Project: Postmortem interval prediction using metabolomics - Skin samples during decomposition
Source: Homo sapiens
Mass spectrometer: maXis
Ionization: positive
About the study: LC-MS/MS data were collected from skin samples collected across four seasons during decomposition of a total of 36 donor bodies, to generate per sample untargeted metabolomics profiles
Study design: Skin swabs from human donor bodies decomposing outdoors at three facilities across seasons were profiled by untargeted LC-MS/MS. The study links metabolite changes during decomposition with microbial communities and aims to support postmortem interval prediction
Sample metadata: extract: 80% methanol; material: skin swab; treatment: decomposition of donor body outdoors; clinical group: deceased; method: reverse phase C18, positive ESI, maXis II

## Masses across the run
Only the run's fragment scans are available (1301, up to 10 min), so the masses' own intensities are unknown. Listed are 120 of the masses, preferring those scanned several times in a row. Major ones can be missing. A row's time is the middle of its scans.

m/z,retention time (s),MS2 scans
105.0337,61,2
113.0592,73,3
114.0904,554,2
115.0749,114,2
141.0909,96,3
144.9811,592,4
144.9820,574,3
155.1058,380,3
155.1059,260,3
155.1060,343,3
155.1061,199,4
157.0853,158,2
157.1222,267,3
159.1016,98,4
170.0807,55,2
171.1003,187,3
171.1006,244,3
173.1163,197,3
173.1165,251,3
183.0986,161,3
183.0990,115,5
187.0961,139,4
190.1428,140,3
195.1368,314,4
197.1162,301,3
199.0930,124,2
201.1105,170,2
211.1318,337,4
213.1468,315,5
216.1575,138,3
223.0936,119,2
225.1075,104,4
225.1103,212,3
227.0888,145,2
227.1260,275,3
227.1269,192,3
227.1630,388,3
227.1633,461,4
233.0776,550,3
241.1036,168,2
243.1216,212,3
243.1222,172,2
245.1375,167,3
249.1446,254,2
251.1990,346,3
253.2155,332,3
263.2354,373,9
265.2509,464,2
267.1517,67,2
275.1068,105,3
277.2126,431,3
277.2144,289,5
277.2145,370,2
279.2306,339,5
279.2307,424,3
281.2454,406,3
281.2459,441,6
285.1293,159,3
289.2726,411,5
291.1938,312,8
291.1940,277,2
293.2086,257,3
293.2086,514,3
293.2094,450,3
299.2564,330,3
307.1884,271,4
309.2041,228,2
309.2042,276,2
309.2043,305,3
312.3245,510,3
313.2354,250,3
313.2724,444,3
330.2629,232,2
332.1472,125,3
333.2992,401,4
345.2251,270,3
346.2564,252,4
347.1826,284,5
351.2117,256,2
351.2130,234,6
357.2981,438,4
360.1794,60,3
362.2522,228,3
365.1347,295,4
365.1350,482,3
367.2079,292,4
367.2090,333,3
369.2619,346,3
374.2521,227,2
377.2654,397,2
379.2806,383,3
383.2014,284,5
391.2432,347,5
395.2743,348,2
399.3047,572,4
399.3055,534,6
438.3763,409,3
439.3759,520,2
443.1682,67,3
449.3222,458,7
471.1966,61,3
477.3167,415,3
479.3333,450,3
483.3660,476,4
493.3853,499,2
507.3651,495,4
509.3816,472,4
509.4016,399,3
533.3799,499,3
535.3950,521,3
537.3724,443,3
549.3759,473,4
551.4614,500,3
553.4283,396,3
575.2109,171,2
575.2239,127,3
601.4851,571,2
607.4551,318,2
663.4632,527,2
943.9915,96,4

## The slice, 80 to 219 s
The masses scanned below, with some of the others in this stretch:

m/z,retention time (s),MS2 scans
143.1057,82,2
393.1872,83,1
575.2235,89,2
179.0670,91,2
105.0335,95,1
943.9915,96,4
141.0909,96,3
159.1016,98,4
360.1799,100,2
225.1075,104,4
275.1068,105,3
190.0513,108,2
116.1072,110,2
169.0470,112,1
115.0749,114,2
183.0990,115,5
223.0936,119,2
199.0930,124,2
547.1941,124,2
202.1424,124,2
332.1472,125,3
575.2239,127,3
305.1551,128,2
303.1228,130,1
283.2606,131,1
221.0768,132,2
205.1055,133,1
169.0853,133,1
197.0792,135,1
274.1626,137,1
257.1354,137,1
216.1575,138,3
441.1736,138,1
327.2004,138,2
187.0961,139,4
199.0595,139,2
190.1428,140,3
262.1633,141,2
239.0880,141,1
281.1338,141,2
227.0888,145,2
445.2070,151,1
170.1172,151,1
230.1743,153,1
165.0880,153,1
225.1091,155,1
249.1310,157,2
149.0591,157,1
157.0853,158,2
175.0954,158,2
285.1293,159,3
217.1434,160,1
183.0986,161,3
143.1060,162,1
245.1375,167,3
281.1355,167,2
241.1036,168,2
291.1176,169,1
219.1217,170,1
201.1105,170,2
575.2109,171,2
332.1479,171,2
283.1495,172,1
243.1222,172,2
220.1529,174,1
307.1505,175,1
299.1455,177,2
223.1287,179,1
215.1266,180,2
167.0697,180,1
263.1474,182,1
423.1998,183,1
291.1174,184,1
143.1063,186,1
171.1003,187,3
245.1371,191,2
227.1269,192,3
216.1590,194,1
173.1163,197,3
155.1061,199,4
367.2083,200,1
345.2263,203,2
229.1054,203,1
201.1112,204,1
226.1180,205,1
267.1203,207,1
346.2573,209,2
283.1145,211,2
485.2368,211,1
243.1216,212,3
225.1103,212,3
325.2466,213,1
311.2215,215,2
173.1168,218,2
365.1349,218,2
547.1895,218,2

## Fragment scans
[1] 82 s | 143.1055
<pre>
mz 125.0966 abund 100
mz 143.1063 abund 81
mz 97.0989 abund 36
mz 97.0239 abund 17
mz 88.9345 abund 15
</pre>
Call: C8H15O2+; most likely C8H14O2 as [M+H]+. No structure assigned. (p = 0.87).
Chance of each structure for C8H14O2 [M+H]+:
  CCCC1CCCC(=O)O1, p=25%
  3-methyl-4-(2-methylpropyl)oxetan-2-one, CC(C)CC1OC(=O)C1C, p=6%
  gamma-Octanolactone, CCCCC1CCC(=O)O1, p=5%
  something else, p=64%
Peak formulas, by exact mass:
  125.0966 = C8H13O+ (loss of H2O)
  143.1063 = precursor

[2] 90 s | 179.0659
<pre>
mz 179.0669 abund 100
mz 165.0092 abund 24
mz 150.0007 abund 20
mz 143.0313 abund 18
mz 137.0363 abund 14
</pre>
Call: Tentative composition C8H12NaO3+. Another ion of the same compound would help confirm this.

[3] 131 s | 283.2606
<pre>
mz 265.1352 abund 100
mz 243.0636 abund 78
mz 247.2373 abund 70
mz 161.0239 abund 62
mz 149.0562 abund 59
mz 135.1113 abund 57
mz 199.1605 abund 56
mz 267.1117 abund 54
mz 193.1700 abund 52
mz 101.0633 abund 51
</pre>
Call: Tentative composition C18H35O2+. This scan alone may not settle the call.

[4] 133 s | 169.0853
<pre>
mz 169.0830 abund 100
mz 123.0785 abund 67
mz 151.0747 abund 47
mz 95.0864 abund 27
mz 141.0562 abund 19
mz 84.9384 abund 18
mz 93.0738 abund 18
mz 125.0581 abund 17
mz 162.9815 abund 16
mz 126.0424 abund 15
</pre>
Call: Neutral losses: H2O to 151.0747, C2H2O3 to 95.0864. Low-mass fragments fit 95.0864 C7H11+. No formula scored well. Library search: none.

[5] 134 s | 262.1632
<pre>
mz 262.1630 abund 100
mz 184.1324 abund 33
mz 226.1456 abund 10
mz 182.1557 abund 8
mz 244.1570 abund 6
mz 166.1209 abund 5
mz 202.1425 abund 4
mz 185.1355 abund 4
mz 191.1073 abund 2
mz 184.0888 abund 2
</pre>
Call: C12H24NO5+; most likely C12H23NO5 as [M+H]+. No structure assigned. (p = 0.94).
Peak formulas, by exact mass:
  182.1557 = C11H20NO+ (loss of CH4O4)
  184.1324 = C10H18NO2+ (loss of C2H6O3)
  191.1073 = C12H15O2+
  202.1425 = C10H20NO3+ (loss of C2H4O2)
  226.1456 = C12H20NO3+ (loss of 2 H2O)
  244.1570 = C12H22NO4+ (loss of H2O)
  262.1630 = precursor

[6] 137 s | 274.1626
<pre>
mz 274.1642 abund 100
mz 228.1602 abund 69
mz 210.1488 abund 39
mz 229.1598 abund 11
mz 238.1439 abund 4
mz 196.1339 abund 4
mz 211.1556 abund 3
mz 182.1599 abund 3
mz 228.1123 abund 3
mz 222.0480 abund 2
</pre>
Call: C13H24NO5+; most likely C13H23NO5 as [M+H]+. No structure assigned. (p = 0.88).
Peak formulas, by exact mass:
  196.1339 = C11H18NO2+ (loss of C2H6O3)
  210.1488 = C12H20NO2+ (loss of CH2O2 + H2O)
  228.1602 = C12H22NO3+ (loss of CH2O2)
  238.1439 = C13H20NO3+ (loss of 2 H2O)
  274.1642 = precursor

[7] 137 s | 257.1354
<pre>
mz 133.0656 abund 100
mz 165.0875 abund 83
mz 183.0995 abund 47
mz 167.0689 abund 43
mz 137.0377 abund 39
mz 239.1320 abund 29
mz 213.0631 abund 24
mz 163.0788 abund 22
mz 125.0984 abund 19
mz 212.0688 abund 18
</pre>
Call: Tentative composition C13H21O5+. This scan alone may not settle the call. Some main peaks are unassigned, so the spectrum may be mixed.

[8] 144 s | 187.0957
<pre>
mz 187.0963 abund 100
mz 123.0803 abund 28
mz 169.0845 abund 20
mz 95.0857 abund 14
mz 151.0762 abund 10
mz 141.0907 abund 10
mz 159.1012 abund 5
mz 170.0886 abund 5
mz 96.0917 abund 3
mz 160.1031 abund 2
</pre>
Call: C9H15O4+; most likely C9H14O4 as [M+H]+. No structure assigned. (p = 0.91).
Peak formulas, by exact mass:
  95.0857 = C7H11+ (loss of C2H4O4)
  123.0803 = C8H11O+ (loss of CH2O2 + H2O)
  141.0907 = C8H13O2+ (loss of CH2O2)
  151.0762 = C9H11O2+ (loss of 2 H2O)
  159.1012 = C8H15O3+ (loss of CO)
  169.0845 = C9H13O3+ (loss of H2O)
  187.0963 = precursor

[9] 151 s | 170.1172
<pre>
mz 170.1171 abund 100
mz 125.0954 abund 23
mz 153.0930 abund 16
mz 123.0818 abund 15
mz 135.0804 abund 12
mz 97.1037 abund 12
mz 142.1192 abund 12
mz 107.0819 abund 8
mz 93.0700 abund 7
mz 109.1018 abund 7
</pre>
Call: The ion is C9H16NO2+. (p = 0.98).
Peak formulas, by exact mass:
  93.0700 = C7H9+ (loss of C2H7NO2)
  109.1018 = C8H13+ (loss of CH3NO2)
  123.0818 = C8H11O+ (loss of CH5NO)
  125.0954 = C8H13O+ (loss of CH3NO)
  135.0804 = C9H11O+ (loss of H2O + NH3)
  170.1171 = precursor

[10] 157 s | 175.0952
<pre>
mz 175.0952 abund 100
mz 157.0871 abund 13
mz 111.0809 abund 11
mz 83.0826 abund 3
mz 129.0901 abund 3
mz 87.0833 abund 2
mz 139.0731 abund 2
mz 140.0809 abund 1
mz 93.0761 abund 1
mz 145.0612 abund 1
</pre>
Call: Tentatively Suberic acid, O=C(O)CCCCCCC(=O)O (C8H14O4, [M+H]+). This scan alone may not settle the call. (p = 0.56).
Chance of each structure for C8H14O4 [M+H]+:
  Suberic acid, O=C(O)CCCCCCC(=O)O, p=56%
  something else, p=44%
Peak formulas, by exact mass:
  111.0809 = C7H11O+ (loss of CH2O2 + H2O)
  129.0901 = C7H13O2+ (loss of CH2O2)
  157.0871 = C8H13O3+ (loss of H2O)
  175.0952 = precursor

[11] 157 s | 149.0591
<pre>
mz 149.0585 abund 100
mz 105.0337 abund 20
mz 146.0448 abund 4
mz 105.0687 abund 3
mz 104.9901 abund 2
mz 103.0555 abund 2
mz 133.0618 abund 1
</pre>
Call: C9H9O2+; most likely C9H8O2 as [M+H]+. No structure assigned. (p = 0.99).
Chance of each structure for C9H8O2 [M+H]+:
  Cinnamic acid, O=C(O)C=Cc1ccccc1, p=28%
  Vinyl benzoate, C=COC(=O)c1ccccc1, p=12%
  something else, p=60%
Peak formulas, by exact mass:
  103.0555 = C8H7+ (loss of CH2O2)
  105.0337 = C7H5O+ (loss of C2H4O)
  105.0687 = C8H9+ (loss of CO2)
  149.0585 = precursor

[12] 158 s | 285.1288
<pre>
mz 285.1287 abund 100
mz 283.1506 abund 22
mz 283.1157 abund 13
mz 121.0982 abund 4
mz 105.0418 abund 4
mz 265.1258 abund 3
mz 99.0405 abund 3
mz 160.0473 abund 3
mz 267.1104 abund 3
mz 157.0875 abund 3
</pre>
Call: No formula scored well. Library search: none.

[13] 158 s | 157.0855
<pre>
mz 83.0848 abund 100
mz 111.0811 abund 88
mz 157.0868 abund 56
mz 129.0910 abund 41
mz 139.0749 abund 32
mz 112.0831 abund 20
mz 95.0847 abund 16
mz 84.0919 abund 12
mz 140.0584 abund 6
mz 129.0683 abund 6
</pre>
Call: Comes out with scan 10, and the two masses fit one molecule, C8H14O4, as [M+H]+ there and [M+H-H2O]+ here. The ion is then C8H13O3+.
Peak formulas, by exact mass:
  83.0848 = C6H11+ (loss of C2H2O3)
  95.0847 = C7H11+ (loss of CH2O3)
  111.0811 = C7H11O+ (loss of CH2O2)
  129.0910 = C7H13O2+ (loss of CO)
  139.0749 = C8H11O2+ (loss of H2O)
  157.0868 = precursor

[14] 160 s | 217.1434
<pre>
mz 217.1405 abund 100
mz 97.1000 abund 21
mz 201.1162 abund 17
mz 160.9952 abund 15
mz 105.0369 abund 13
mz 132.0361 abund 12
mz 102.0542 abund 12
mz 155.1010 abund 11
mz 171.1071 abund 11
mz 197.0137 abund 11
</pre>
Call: Low-mass fragments fit 97.1000 C7H13+. No formula scored well. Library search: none.

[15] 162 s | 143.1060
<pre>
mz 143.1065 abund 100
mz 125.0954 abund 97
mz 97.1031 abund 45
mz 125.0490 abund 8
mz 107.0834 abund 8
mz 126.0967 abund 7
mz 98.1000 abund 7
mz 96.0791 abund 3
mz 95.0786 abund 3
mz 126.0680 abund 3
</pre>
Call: C8H15O2+; most likely C8H14O2 as [M+H]+. No structure assigned. This scan alone may not settle the call. (p = 0.92).
Chance of each structure for C8H14O2 [M+H]+:
  gamma-Octanolactone, CCCCC1CCC(=O)O1, p=9%
  3,6-Octanedione, CCC(=O)CCC(=O)CC, p=4%
  6-methylheptane-2,5-dione, CC(=O)CCC(=O)C(C)C, p=3%
  3-methylheptane-2,6-dione, CC(=O)CCC(C)C(C)=O, p=3%
  2,5-Octanedione, CCCC(=O)CCC(C)=O, p=3%
  something else, p=78%
Peak formulas, by exact mass:
  125.0954 = C8H13O+ (loss of H2O)
  143.1065 = precursor

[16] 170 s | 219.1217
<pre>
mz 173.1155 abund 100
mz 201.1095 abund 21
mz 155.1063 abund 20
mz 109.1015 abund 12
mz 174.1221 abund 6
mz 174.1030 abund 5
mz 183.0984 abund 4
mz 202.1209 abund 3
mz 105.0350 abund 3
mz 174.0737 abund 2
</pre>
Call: C10H19O5+; most likely C10H18O5 as [M+H]+. No structure assigned. (p = 0.98).
Chance of each structure for C10H18O5 [M+H]+:
  2-Hydroxydecanedioic acid, O=C(O)CCCCCCCC(O)C(=O)O, p=29%
  something else, p=71%
Peak formulas, by exact mass:
  109.1015 = C8H13+
  155.1063 = C9H15O2+ (loss of CH2O2 + H2O)
  173.1155 = C9H17O3+ (loss of CH2O2)

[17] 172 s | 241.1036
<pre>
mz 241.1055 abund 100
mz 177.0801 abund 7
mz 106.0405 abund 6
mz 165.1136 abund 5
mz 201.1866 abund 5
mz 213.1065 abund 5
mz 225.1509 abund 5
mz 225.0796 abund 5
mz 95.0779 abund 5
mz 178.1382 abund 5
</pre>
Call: Comes out with scan 16, and together they fit one molecule, C10H18O5, as [M+H]+ there and [M+Na]+ here. That would make the ion C10H18NaO5+.

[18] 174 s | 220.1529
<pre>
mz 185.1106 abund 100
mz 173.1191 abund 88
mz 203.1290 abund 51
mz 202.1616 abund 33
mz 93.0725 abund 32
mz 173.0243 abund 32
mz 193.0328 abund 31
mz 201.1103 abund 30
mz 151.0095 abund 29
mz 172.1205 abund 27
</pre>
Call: No formula scored well. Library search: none.

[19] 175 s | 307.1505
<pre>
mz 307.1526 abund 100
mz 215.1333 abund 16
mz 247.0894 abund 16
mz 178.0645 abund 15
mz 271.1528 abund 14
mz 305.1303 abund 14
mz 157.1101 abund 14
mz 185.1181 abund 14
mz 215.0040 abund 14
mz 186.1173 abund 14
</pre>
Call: Tentative composition C15H24NaO5+. Another ion of the same compound would help confirm this. Some main peaks are unassigned, so the spectrum may be mixed.

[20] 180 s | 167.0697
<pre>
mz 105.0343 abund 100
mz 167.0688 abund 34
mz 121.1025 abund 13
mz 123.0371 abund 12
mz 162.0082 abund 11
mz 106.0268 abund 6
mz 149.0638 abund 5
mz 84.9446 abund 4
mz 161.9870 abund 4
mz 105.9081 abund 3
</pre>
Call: Tentatively 2-Hydroxyethyl benzoate, O=C(OCCO)c1ccccc1 (C9H10O3, [M+H]+). This scan alone may not settle the call. (p = 0.63).
Chance of each structure for C9H10O3 [M+H]+:
  2-Hydroxyethyl benzoate, O=C(OCCO)c1ccccc1, p=63%
  something else, p=37%
Peak formulas, by exact mass:
  105.0343 = C7H5O+ (loss of C2H6O2)
  167.0688 = precursor

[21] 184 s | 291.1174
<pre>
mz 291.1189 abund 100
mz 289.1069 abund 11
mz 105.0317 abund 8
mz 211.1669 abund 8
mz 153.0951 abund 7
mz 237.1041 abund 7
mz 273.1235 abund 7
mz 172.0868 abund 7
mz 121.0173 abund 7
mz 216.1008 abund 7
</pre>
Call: No formula scored well. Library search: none.

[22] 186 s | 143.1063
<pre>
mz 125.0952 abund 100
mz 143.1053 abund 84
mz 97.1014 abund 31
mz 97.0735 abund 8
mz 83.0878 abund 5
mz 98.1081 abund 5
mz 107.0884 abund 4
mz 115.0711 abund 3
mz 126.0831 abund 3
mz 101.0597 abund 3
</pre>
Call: C8H15O2+; most likely C8H14O2 as [M+H]+. No structure assigned. (p = 0.97). Likely class: Lactones.
Chance of each structure for C8H14O2 [M+H]+:
  CCCC1CCCC(=O)O1, p=29%
  gamma-Octanolactone, CCCCC1CCC(=O)O1, p=12%
  something else, p=59%
Peak formulas, by exact mass:
  97.1014 = C7H13+ (loss of CH2O2)
  125.0952 = C8H13O+ (loss of H2O)
  143.1053 = precursor

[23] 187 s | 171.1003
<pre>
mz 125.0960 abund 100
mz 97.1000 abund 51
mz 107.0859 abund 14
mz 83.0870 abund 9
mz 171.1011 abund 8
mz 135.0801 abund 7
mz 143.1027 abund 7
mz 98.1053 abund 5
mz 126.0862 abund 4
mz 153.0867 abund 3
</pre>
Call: The ion is C9H15O3+. (p = 0.98).
Peak formulas, by exact mass:
  83.0870 = C6H11+ (loss of C3H4O3)
  97.1000 = C7H13+ (loss of C2H2O3)
  107.0859 = C8H11+ (loss of CH2O2 + H2O)
  125.0960 = C8H13O+ (loss of CH2O2)
  135.0801 = C9H11O+ (loss of 2 H2O)
  171.1011 = precursor

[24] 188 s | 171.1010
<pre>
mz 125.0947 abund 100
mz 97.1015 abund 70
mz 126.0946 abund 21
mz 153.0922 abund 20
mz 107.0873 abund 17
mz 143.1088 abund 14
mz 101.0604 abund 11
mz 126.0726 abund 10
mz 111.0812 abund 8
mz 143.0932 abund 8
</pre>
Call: The ion is C9H15O3+. (p = 0.98).
Peak formulas, by exact mass:
  97.1015 = C7H13+ (loss of C2H2O3)
  101.0604 = C5H9O2+ (loss of C4H6O)
  107.0873 = C8H11+ (loss of CH2O2 + H2O)
  111.0812 = C7H11O+ (loss of C2H4O2)
  125.0947 = C8H13O+ (loss of CH2O2)
  153.0922 = C9H13O2+ (loss of H2O)

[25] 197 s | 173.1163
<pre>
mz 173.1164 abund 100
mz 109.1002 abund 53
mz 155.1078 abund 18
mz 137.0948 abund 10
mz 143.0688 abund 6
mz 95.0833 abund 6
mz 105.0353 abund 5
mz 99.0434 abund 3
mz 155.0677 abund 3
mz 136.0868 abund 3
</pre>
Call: C9H17O3+; most likely C9H16O3 as [M+H]+. No structure assigned. (p = 0.90).
Peak formulas, by exact mass:
  99.0434 = C5H7O2+ (loss of C4H10O)
  109.1002 = C8H13+ (loss of CH2O2 + H2O)
  137.0948 = C9H13O+ (loss of 2 H2O)
  143.0688 = C7H11O3+ (loss of C2H6)
  155.1078 = C9H15O2+ (loss of H2O)
  173.1164 = precursor

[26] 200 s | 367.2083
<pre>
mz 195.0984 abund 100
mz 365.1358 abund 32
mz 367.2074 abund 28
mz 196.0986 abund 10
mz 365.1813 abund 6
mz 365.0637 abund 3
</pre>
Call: Elutes with scan 25, and the two masses fit one molecule, C9H16O3, as [M+H]+ there and [2M+Na]+ here. The ion is then C18H32NaO6+.
Peak formulas, by exact mass:
  195.0984 = C9H16NaO3+
  367.2074 = precursor

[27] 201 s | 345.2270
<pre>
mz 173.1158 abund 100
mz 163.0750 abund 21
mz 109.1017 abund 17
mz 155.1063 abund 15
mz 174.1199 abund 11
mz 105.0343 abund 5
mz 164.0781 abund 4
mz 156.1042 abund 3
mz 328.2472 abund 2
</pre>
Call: The ion is C18H33O6+. (p = 0.96).
Peak formulas, by exact mass:
  105.0343 = C7H5O+
  109.1017 = C8H13+
  155.1063 = C9H15O2+
  163.0750 = C10H11O2+
  173.1158 = C9H17O3+

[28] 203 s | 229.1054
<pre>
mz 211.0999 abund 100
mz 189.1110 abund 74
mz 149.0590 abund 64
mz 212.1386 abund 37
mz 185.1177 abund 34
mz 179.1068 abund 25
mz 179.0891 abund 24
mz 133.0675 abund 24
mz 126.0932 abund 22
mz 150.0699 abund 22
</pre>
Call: Neutral losses: CO2 to 185.1177. Low-mass fragments fit 126.0932 C7H12NO+. No formula scored well. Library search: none.

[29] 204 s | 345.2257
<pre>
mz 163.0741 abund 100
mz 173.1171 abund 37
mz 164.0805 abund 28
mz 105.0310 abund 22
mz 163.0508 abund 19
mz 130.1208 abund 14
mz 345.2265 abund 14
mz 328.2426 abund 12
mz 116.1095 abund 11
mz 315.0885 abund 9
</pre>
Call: The ion is C18H33O6+. This scan alone may not settle the call. (p = 0.95).
Peak formulas, by exact mass:
  163.0741 = C10H11O2+
  173.1171 = C9H17O3+
  345.2265 = precursor

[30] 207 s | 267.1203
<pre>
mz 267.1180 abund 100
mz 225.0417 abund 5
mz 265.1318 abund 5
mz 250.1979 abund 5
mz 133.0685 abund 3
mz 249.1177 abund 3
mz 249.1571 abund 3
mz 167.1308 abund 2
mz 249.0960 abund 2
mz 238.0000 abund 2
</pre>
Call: Tentative composition C12H20NaO5+. Another ion of the same compound would help confirm this.

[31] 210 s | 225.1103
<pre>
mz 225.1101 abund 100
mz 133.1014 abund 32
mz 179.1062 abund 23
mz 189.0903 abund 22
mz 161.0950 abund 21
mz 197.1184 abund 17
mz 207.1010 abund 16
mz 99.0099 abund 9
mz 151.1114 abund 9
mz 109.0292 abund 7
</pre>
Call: The ion is C12H17O4+. (p = 0.98).
Peak formulas, by exact mass:
  109.0292 = C6H5O2+
  133.1014 = C10H13+ (loss of C2H4O4)
  151.1114 = C10H15O+ (loss of C2H2O3)
  161.0950 = C11H13O+ (loss of CH2O2 + H2O)
  179.1062 = C11H15O2+ (loss of CH2O2)
  189.0903 = C12H13O2+ (loss of 2 H2O)
  197.1184 = C11H17O3+ (loss of CO)
  207.1010 = C12H15O3+ (loss of H2O)
  225.1101 = precursor

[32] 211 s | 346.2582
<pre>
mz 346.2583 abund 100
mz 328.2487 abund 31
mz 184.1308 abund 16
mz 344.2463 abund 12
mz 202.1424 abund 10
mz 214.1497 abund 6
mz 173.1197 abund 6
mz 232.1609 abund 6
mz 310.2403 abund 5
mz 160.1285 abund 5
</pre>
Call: Tentative composition C18H36NO5+. This scan alone may not settle the call. (p = 0.78).
Chance of each structure for C18H35NO5 [M+H]+:
  Broussonetine C, O=C(CCCO)CCCCCCCCCC1NC(CO)C(O)C1O, p=15%
  Broussonetine D, O=C(CCCCO)CCCCCCCCC1NC(CO)C(O)C1O, p=6%
  something else, p=79%
Peak formulas, by exact mass:
  202.1424 = C10H20NO3+
  310.2403 = C18H32NO3+ (loss of 2 H2O)
  328.2487 = C18H34NO4+ (loss of H2O)
  346.2583 = precursor

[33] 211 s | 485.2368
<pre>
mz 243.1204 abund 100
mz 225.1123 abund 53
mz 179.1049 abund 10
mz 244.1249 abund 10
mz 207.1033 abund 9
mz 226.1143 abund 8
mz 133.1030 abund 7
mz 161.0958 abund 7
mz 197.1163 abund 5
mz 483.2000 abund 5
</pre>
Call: The ion is C24H37O10+. Another ion of the same compound would help confirm this. (p = 0.92).
Peak formulas, by exact mass:
  133.1030 = C10H13+
  161.0958 = C11H13O+
  179.1049 = C11H15O2+
  197.1163 = C11H17O3+
  207.1033 = C12H15O3+
  225.1123 = C12H17O4+
  243.1204 = C12H19O5+

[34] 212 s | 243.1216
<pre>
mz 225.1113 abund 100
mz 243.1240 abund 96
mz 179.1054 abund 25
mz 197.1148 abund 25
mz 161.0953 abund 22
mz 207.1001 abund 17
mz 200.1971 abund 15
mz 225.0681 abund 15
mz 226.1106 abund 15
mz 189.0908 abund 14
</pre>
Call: Tentative composition C12H19O5+. (p = 0.78).
Chance of each structure for C12H18O5 [M+H]+:
  C=C(C(=O)O)C(C=C(CCCO)C(=O)O)CC, p=9%
  O=C(O)CCC1(CCC(=O)O)CCCCC1=O, p=5%
  something else, p=86%
Peak formulas, by exact mass:
  161.0953 = C11H13O+
  179.1054 = C11H15O2+ (loss of CH2O2 + H2O)
  189.0908 = C12H13O2+ (loss of 3 H2O)
  207.1001 = C12H15O3+ (loss of 2 H2O)
  225.1113 = C12H17O4+ (loss of H2O)
  243.1240 = precursor

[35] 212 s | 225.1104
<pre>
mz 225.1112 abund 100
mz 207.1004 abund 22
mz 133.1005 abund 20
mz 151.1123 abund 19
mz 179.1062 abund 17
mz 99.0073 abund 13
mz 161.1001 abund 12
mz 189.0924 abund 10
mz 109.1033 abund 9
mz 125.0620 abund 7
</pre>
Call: Tentative composition C10H18NaO4+. Another ion of the same compound would help confirm this.

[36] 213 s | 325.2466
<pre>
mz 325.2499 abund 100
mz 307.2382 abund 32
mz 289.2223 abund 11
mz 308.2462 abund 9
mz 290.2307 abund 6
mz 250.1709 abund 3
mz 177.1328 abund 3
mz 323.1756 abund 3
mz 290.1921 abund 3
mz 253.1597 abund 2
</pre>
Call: Tentative composition C18H33N2O3+. (p = 0.57).
Peak formulas, by exact mass:
  307.2382 = C18H31N2O2+ (loss of H2O)
  325.2499 = precursor

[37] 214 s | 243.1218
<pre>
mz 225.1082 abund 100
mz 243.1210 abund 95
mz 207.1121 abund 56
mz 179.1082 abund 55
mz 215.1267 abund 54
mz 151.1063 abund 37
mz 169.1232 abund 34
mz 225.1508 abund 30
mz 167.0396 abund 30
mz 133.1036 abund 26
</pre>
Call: The ion is C12H19O5+. This scan alone may not settle the call.

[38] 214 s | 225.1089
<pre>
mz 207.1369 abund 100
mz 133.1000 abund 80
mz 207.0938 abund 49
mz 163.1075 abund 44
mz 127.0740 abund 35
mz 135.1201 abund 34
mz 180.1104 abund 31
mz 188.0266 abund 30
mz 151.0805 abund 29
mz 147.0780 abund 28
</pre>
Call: The ion is C12H17O4+. This scan alone may not settle the call. Some main peaks are unassigned, so the spectrum may be mixed.

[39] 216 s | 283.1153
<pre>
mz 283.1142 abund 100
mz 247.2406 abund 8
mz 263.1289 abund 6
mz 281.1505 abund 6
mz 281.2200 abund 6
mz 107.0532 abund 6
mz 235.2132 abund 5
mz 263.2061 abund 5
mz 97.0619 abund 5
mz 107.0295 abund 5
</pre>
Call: Tentative composition C12H20NaO6+. Another ion of the same compound would help confirm this.

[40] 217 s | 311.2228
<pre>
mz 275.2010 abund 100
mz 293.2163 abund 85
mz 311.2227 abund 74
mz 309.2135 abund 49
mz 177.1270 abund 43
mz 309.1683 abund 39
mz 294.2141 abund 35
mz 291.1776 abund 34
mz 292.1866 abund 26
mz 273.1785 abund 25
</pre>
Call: The ion is C18H31O4+. This scan alone may not settle the call. Some main peaks are unassigned, so the spectrum may be mixed.

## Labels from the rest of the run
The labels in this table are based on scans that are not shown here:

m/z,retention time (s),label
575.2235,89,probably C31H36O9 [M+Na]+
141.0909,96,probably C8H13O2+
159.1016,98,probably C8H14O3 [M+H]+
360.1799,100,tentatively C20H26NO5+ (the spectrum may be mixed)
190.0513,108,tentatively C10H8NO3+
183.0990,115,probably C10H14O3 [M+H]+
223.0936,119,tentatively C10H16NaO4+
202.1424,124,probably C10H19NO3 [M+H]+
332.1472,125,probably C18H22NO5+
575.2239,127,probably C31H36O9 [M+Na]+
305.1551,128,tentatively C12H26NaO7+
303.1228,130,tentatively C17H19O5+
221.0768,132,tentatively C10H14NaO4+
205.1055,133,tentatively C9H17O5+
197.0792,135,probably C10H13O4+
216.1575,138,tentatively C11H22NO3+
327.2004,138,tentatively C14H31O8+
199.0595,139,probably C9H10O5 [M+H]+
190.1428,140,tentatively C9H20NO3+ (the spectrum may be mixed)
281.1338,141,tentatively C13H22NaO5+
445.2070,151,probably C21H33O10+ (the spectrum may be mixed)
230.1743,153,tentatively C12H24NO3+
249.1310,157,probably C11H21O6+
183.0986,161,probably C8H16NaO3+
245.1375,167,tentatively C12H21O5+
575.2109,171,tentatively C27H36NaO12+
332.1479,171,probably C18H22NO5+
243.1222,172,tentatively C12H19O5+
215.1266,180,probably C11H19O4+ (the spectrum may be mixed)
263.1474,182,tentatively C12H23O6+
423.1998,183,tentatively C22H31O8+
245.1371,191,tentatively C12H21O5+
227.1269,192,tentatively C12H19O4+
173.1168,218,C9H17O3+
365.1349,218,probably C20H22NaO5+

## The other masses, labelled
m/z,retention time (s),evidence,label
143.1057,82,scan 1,probably C8H14O2 [M+H]+
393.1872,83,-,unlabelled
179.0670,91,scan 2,tentatively C8H12NaO3+
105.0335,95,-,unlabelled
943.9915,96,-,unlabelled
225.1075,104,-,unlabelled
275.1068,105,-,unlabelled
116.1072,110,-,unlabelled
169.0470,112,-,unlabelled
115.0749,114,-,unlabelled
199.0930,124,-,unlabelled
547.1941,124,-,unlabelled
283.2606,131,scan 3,tentatively C18H35O2+
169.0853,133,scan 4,unlabelled
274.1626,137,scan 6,probably C13H23NO5 [M+H]+
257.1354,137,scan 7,tentatively C13H21O5+ (the spectrum may be mixed)
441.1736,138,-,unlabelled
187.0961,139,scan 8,probably C9H14O4 [M+H]+
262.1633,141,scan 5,probably C12H23NO5 [M+H]+
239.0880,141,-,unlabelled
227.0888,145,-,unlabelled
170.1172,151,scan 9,C9H16NO2+
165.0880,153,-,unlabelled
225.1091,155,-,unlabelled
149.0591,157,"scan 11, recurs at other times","probably C9H8O2 [M+H]+ (perhaps background, or a peak's tail)"
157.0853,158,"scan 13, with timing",probably [M+H-H2O]+ of the molecule that gives 175.0954 (tentatively Suberic acid)
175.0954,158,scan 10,"tentatively Suberic acid, C8H14O4 [M+H]+"
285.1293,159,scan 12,unlabelled
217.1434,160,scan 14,unlabelled
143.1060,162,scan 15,probably C8H14O2 [M+H]+
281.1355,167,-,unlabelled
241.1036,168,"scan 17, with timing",probably [M+Na]+ of the molecule that gives 219.1217 (C10H18O5)
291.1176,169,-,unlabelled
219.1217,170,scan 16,probably C10H18O5 [M+H]+
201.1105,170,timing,probably [M+H-H2O]+ of the molecule that gives 219.1217 (C10H18O5)
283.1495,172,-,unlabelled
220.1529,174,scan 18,unlabelled
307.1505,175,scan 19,tentatively C15H24NaO5+ (the spectrum may be mixed)
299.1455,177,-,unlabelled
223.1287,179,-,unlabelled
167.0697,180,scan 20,"tentatively 2-Hydroxyethyl benzoate, C9H10O3 [M+H]+, usually a lab contaminant"
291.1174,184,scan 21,unlabelled
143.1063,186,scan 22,probably C8H14O2 [M+H]+
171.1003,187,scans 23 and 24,C9H15O3+
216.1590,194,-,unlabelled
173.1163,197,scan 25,probably C9H16O3 [M+H]+
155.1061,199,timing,probably [M+H-H2O]+ of the molecule that gives 173.1163 (C9H16O3)
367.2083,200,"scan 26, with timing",probably [2M+Na]+ of the molecule that gives 173.1163 (C9H16O3)
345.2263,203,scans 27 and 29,C18H33O6+
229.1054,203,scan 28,unlabelled
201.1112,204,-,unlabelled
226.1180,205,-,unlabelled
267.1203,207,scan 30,tentatively C12H20NaO5+
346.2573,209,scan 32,tentatively C18H36NO5+
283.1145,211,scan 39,tentatively C12H20NaO6+
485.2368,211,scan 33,probably C24H37O10+
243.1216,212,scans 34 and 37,tentatively C12H19O5+
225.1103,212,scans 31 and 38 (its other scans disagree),C12H17O4+
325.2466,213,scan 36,tentatively C18H33N2O3+
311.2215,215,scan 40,probably C18H31O4+ (the spectrum may be mixed)
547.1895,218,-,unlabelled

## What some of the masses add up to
- At 158 s, 2 masses probably come from one molecule, tentatively Suberic acid (C8H14O4): 175.0954 [M+H]+ and 157.0853 [M+H-H2O]+.
- At 170 s, 3 masses probably come from one molecule, C10H18O5: 219.1217 [M+H]+, 241.1036 [M+Na]+ and 201.1105 [M+H-H2O]+.
- At 197 s, 3 masses probably come from one molecule, C9H16O3: 173.1163 [M+H]+, 155.1061 [M+H-H2O]+ and 367.2083 [2M+Na]+.